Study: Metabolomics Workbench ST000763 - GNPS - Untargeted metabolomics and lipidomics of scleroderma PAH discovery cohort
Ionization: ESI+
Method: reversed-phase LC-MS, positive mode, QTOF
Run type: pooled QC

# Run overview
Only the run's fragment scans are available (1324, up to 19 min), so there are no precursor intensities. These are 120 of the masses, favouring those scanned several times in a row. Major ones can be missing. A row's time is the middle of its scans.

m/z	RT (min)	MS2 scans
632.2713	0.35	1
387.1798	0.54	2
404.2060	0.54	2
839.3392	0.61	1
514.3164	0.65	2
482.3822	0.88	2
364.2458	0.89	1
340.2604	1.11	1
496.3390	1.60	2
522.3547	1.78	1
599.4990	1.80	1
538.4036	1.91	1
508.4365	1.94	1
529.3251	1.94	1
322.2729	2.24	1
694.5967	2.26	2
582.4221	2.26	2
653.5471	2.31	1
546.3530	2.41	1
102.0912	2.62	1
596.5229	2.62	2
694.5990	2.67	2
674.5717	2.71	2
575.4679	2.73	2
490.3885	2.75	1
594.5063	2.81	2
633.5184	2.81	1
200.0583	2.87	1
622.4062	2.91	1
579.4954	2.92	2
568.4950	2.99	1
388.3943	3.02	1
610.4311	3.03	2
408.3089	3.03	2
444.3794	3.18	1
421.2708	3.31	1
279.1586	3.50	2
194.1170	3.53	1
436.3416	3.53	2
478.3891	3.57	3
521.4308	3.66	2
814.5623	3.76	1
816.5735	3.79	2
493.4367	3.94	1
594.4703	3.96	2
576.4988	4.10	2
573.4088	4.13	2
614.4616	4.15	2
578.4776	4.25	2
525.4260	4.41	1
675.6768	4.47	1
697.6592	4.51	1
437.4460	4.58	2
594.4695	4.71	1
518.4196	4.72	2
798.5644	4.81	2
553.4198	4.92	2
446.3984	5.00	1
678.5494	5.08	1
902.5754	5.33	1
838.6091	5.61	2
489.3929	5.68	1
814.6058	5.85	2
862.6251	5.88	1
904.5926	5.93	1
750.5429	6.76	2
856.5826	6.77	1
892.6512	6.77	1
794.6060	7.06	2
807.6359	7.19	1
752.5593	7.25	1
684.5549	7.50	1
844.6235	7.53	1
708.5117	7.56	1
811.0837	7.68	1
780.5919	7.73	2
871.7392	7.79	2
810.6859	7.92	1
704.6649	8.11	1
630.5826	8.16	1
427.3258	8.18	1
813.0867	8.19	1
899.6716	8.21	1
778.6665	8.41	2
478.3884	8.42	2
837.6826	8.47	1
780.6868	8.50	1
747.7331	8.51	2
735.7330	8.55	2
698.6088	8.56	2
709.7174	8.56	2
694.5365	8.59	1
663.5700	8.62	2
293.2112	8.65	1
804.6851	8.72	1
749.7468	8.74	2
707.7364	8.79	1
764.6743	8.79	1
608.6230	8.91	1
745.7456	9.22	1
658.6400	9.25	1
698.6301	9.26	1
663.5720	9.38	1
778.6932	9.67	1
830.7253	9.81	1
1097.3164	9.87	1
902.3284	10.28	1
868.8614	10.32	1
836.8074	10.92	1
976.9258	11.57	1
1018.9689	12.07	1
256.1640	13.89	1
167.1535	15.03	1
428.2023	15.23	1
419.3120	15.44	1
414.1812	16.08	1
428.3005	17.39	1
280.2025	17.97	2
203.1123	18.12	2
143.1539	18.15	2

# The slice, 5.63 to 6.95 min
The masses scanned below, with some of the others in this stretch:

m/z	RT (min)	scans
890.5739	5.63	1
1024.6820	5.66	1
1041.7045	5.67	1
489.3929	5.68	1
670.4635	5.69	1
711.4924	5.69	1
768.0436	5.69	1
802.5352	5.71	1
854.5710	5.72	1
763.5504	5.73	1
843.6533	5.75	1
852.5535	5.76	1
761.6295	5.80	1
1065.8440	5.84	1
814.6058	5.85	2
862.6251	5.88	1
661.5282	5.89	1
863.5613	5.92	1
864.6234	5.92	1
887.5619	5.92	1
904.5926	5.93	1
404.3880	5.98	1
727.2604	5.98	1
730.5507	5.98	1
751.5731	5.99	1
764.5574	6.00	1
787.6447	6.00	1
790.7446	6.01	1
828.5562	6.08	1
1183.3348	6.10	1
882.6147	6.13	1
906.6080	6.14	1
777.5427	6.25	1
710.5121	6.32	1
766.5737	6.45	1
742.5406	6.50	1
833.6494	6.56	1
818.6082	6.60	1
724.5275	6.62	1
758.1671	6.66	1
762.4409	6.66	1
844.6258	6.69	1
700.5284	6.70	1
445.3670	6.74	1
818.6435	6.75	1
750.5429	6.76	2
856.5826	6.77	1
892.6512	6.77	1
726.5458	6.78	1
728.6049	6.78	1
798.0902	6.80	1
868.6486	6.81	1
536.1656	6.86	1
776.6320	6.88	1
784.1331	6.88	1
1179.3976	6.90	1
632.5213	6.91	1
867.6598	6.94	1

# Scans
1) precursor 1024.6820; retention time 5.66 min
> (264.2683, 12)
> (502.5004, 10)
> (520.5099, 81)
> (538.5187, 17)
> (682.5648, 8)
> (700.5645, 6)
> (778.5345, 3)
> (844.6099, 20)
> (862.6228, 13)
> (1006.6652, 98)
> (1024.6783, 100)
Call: Likely formula C52H97NO18 ([M+H]+, ion C52H98NO18+). Likely class: Sphingolipids.
Peak assignments:
264.2683 = C18H34N+
502.5004 = C34H64NO+
682.5648 = C40H76NO7+
862.6228 = C46H88NO13+
1006.6652 = C52H96NO17+ (H2O lost)
1024.6783 = C52H98NO18+ (precursor)
Structure candidates for C52H97NO18 [M+H]+, most likely first:
CCCCCCCCCCCCCC=CC(O)C(COC1OC(CO)C(OC2OC(CO)C(OC3OC(CO)C(O)C(O)C3O)C(O)C2O)C(O)C1O)NC(=O)CCCCCCCCCCCCCCC: 0.27
iGb3Cer d18:1/16:0, CCCCCCCCCCCCCC=CC(O)C(COC1OC(CO)C(OC2OC(CO)C(O)C(OC3OC(CO)C(O)C(O)C3O)C2O)C(O)C1O)NC(=O)CCCCCCCCCCCCCCC: 0.07
CCCCCCCCCCCCCC=CC(O)C(COC1OC(COC2OC(COC3OC(CO)C(O)C(O)C3O)C(O)C(O)C2O)C(O)C(O)C1O)NC(=O)CCCCCCCCCCCCCCC: 0.04
not listed: 0.62

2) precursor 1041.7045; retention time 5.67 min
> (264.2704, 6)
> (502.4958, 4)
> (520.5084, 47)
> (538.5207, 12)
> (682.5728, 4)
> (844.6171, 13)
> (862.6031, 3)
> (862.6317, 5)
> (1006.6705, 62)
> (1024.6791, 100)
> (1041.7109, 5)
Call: Comes out with scan 1, and the two masses fit one molecule, C52H97NO18, as [M+H]+ there and [M+NH4]+ here. So this ion is probably C52H101N2O18+.
Peak assignments:
264.2704 = C18H34N+
502.4958 = C34H64NO+
844.6171 = C46H86NO12+
862.6317 = C46H88NO13+
1006.6705 = C52H96NO17+ (H2O + NH3 lost)
1024.6791 = C52H98NO18+ (NH3 lost)
1041.7109 = C52H101N2O18+ (precursor)

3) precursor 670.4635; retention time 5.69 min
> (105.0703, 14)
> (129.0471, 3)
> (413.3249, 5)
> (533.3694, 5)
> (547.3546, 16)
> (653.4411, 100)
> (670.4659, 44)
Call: Tentatively CCCCCCCCCCCCCCCCCC(=O)OCC(O)C1OC(c2ccc(C)cc2)OC2COC(c3ccc(C)cc3)OC21 or a related isomer (C40H60O7, [M+NH4]+).
Peak assignments:
105.0703 = C8H9+
413.3249 = C24H45O5+
547.3546 = C31H49NO7+•
653.4411 = C40H61O7+ (NH3 lost)
670.4659 = C40H64NO7+ (precursor)

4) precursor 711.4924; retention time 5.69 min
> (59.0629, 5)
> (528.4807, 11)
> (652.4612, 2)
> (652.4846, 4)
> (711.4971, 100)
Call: Ion formula probably C42H67N2O7+. Another ion of the same compound would help confirm this.
Peak assignments:
528.4807 = C35H62NO2+
652.4612 = C40H62NO6+ (C2H5NO lost)
652.4846 = C40H64N2O5+•
711.4971 = C42H67N2O7+ (precursor)

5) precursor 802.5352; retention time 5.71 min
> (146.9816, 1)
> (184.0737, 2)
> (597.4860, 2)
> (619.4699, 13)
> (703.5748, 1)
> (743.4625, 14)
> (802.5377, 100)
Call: Probably PC 36:5, C44H78NO8P, as [M+Na]+.
Peak assignments:
146.9816 = C2H5NaO4P+
743.4625 = C41H69NaO8P+ (C3H9N lost)
802.5377 = C44H78NNaO8P+ (precursor)

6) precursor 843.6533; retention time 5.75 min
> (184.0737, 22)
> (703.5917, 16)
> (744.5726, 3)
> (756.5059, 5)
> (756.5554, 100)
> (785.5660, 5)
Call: Likely formula C47H88NO8P ([M+NH4]+, ion C47H92N2O8P+).
Peak assignments:
184.0737 = C5H15NO4P+
756.5554 = C42H79NO8P+ (C5H13N lost)

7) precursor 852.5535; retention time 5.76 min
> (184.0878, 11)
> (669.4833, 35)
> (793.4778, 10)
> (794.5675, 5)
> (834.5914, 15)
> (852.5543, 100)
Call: Ion formula probably C48H80NNaO8P+. Likely class: Glycerophospholipids.
Peak assignments:
793.4778 = C45H71NaO8P+ (C3H9N lost)
852.5543 = C48H80NNaO8P+ (precursor)

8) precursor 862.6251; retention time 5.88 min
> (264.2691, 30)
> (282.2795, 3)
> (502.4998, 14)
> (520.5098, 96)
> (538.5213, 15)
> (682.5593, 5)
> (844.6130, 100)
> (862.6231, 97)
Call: Tentatively the lipid Hex2Cer 34:1;O2 (C46H87NO13, [M+H]+).
Peak assignments:
264.2691 = C18H34N+
502.4998 = C34H64NO+
520.5098 = C34H66NO2+
538.5213 = C34H68NO3+
682.5593 = C40H76NO7+
844.6130 = C46H86NO12+ (H2O lost)
862.6231 = C46H88NO13+ (precursor)

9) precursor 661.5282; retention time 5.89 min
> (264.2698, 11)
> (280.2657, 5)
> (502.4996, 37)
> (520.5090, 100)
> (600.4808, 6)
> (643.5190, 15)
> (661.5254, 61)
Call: Probably PE-Cer 34:1;O2, C36H73N2O6P, as [M+H]+.
Peak assignments:
264.2698 = C18H34N+
280.2657 = C18H34NO+
502.4996 = C34H64NO+
520.5090 = C34H66NO2+
643.5190 = C36H72N2O5P+ (H2O lost)
661.5254 = C36H74N2O6P+ (precursor)

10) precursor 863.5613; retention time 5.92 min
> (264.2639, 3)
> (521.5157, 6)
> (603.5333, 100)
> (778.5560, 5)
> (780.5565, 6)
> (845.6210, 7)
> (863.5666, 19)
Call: Ion formula probably C45H84O13P+. A better scan would help confirm this.
Peak assignments:
603.5333 = C39H71O4+
863.5666 = C45H84O13P+ (precursor)

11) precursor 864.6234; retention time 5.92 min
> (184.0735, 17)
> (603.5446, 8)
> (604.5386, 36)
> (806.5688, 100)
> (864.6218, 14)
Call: Tentatively the lipid Hex2Cer 34:1;O2 (C46H87NO13, [M+H]+). The selected precursor is its M+2 isotope peak.

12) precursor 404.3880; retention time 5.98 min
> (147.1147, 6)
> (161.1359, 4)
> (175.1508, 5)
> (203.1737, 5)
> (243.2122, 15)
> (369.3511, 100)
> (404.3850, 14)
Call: Mass differences fit H2O + NH3 to 369.3511. Tentative formulas, best first: C27H50NO+ 0.23. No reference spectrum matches.

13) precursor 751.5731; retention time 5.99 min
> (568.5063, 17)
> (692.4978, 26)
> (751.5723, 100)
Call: Lipid SM 36:2;O2 (C41H81N2O6P, [M+Na]+); chains and positions are not fixed.
Peak assignments:
692.4978 = C38H72NNaO6P+ (C3H9N lost)
751.5723 = C41H81N2NaO6P+ (precursor)

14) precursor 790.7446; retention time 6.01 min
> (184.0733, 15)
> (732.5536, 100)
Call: Ion formula probably C54H96NO2+. Much of the strong signal is not assigned to this ion.

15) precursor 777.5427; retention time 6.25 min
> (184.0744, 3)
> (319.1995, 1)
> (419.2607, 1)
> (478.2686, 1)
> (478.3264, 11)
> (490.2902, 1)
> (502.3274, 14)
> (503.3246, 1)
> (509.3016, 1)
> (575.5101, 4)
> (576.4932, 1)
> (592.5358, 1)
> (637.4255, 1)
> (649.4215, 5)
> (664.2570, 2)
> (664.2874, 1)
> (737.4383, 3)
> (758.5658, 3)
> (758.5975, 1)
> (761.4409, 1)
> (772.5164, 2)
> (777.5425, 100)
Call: Tentatively the lipid PS 34:2 (C40H74NO10P, [M+NH4]+). A better scan would help confirm this.
Peak assignments:
184.0744 = C5H15NO4P+
509.3016 = C23H46N2O8P+
777.5425 = C40H78N2O10P+ (precursor)

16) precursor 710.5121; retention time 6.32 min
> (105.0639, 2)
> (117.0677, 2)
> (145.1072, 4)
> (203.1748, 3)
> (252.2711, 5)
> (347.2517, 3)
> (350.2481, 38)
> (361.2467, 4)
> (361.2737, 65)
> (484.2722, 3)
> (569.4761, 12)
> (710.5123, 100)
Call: Likely formula C40H72NO7P ([M+H]+, ion C40H73NO7P+). Likely class: Glycerophospholipids. A better scan would help confirm this.
Peak assignments:
361.2737 = C23H37O3+
710.5123 = C40H73NO7P+ (precursor)

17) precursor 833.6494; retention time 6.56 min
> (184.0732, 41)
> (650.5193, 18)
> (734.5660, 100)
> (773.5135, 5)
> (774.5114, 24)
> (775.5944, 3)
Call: Tentatively the lipid SM 44:6;O2 (C49H89N2O6P, [M+H]+). A better scan would help confirm this.
Peak assignments:
184.0732 = C5H15NO4P+
650.5193 = C38H71N2O4P+•
734.5660 = C47H77NO3P+

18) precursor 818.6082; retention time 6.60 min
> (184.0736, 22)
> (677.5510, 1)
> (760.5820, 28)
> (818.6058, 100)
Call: Tentatively the lipid PC O-40:7 (C48H84NO7P, [M+H]+).
Peak assignments:
184.0736 = C5H15NO4P+
760.5820 = C46H81O6P+•
818.6058 = C48H85NO7P+ (precursor)

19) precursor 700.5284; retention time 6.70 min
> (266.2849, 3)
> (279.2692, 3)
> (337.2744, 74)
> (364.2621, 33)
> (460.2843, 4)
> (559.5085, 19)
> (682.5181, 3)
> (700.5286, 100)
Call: Tentatively the lipid PE O-34:3 (C39H74NO7P, [M+H]+).
Peak assignments:
266.2849 = C18H36N+
279.2692 = C19H35O+
337.2744 = C21H37O3+
460.2843 = C23H43NO6P+
559.5085 = C37H67O3+
700.5286 = C39H75NO7P+ (precursor)

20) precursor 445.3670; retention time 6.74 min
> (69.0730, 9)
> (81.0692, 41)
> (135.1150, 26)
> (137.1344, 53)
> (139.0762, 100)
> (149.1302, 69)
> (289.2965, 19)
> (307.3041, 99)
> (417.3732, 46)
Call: The ion is C29H49O3+. A better scan would help confirm this.

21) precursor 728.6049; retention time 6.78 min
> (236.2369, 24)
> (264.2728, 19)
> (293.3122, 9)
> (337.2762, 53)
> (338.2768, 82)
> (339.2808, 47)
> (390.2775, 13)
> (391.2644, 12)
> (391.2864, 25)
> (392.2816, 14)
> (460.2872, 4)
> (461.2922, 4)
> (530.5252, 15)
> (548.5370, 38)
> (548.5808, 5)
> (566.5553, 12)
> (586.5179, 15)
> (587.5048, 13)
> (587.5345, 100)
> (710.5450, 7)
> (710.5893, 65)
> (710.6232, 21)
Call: Ion formula probably C42H82NO8+.

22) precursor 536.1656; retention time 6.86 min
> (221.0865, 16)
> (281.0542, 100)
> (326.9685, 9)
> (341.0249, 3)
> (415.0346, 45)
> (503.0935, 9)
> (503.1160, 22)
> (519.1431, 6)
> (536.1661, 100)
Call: Reads as siloxane background ion.

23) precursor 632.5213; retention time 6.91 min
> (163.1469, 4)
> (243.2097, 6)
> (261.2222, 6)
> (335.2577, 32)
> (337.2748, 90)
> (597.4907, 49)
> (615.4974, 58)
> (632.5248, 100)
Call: Ion formula probably C39H70NO5+.
Peak assignments:
243.2097 = C18H27+
261.2222 = C18H29O+
335.2577 = C21H35O3+
337.2748 = C21H37O3+
597.4907 = C39H65O4+ (H2O + NH3 lost)
615.4974 = C39H67O5+ (NH3 lost)
632.5248 = C39H70NO5+ (precursor)

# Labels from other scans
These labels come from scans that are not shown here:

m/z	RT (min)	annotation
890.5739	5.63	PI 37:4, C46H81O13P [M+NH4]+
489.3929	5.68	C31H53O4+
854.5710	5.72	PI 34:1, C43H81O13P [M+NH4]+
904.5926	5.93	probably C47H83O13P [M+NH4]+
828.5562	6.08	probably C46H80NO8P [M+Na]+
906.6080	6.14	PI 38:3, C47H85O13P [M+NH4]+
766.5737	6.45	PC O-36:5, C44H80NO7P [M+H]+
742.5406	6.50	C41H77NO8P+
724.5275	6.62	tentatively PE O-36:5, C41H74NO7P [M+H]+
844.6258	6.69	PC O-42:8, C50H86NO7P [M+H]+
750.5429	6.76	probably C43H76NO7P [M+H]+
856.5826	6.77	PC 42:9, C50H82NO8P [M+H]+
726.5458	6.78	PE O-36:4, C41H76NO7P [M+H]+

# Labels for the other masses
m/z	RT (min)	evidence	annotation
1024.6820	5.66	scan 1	probably C52H97NO18 [M+H]+
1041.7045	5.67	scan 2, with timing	probably [M+NH4]+ of the molecule that gives 1024.6820 (C52H97NO18)
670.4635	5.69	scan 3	tentatively CCCCCCCCCCCCCCCCCC(=O)OCC(O)C1OC(c2ccc(C)cc2)OC2COC(c3ccc(C)cc3)OC21 or an isomer, C40H60O7 [M+NH4]+, usually a lab contaminant
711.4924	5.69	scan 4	tentatively C42H67N2O7+
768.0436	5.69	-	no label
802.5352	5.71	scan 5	likely PC 36:5, C44H78NO8P [M+Na]+
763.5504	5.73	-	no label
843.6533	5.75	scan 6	probably C47H88NO8P [M+NH4]+
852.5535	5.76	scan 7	tentatively C48H80NNaO8P+
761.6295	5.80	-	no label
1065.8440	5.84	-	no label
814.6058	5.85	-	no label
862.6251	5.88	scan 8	tentatively Hex2Cer 34:1;O2, C46H87NO13 [M+H]+
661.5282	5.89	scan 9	likely PE-Cer 34:1;O2, C36H73N2O6P [M+H]+
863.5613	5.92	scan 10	tentatively C45H84O13P+
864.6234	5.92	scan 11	perhaps an isotope peak of C46H88NO13+
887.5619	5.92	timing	probably [M+H]+ of the molecule that gives 904.5926 (C47H83O13P)
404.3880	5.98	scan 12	no label
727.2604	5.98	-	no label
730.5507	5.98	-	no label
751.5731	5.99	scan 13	SM 36:2;O2, C41H81N2O6P [M+Na]+
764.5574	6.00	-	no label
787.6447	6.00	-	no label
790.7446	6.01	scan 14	tentatively C54H96NO2+ (the spectrum may be mixed)
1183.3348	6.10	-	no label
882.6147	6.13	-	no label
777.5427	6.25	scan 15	tentatively PS 34:2, C40H74NO10P [M+NH4]+
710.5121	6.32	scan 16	probably C40H72NO7P [M+H]+
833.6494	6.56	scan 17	tentatively SM 44:6;O2, C49H89N2O6P [M+H]+
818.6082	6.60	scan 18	tentatively PC O-40:7, C48H84NO7P [M+H]+
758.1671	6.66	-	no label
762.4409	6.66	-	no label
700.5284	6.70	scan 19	tentatively PE O-34:3, C39H74NO7P [M+H]+
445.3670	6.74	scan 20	probably C29H49O3+
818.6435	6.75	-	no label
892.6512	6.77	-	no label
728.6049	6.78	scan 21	tentatively C42H82NO8+
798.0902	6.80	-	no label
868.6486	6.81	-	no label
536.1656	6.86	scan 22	probably a siloxane background ion
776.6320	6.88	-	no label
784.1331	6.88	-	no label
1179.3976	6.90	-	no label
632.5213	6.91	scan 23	tentatively C39H70NO5+
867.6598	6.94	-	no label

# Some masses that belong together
- At 5.66 min, 2 masses probably come from one molecule, C52H97NO18: 1024.6820 [M+H]+ and 1041.7045 [M+NH4]+.
- At 5.93 min, 2 masses probably come from one molecule, C47H83O13P: 904.5926 [M+NH4]+ and 887.5619 [M+H]+.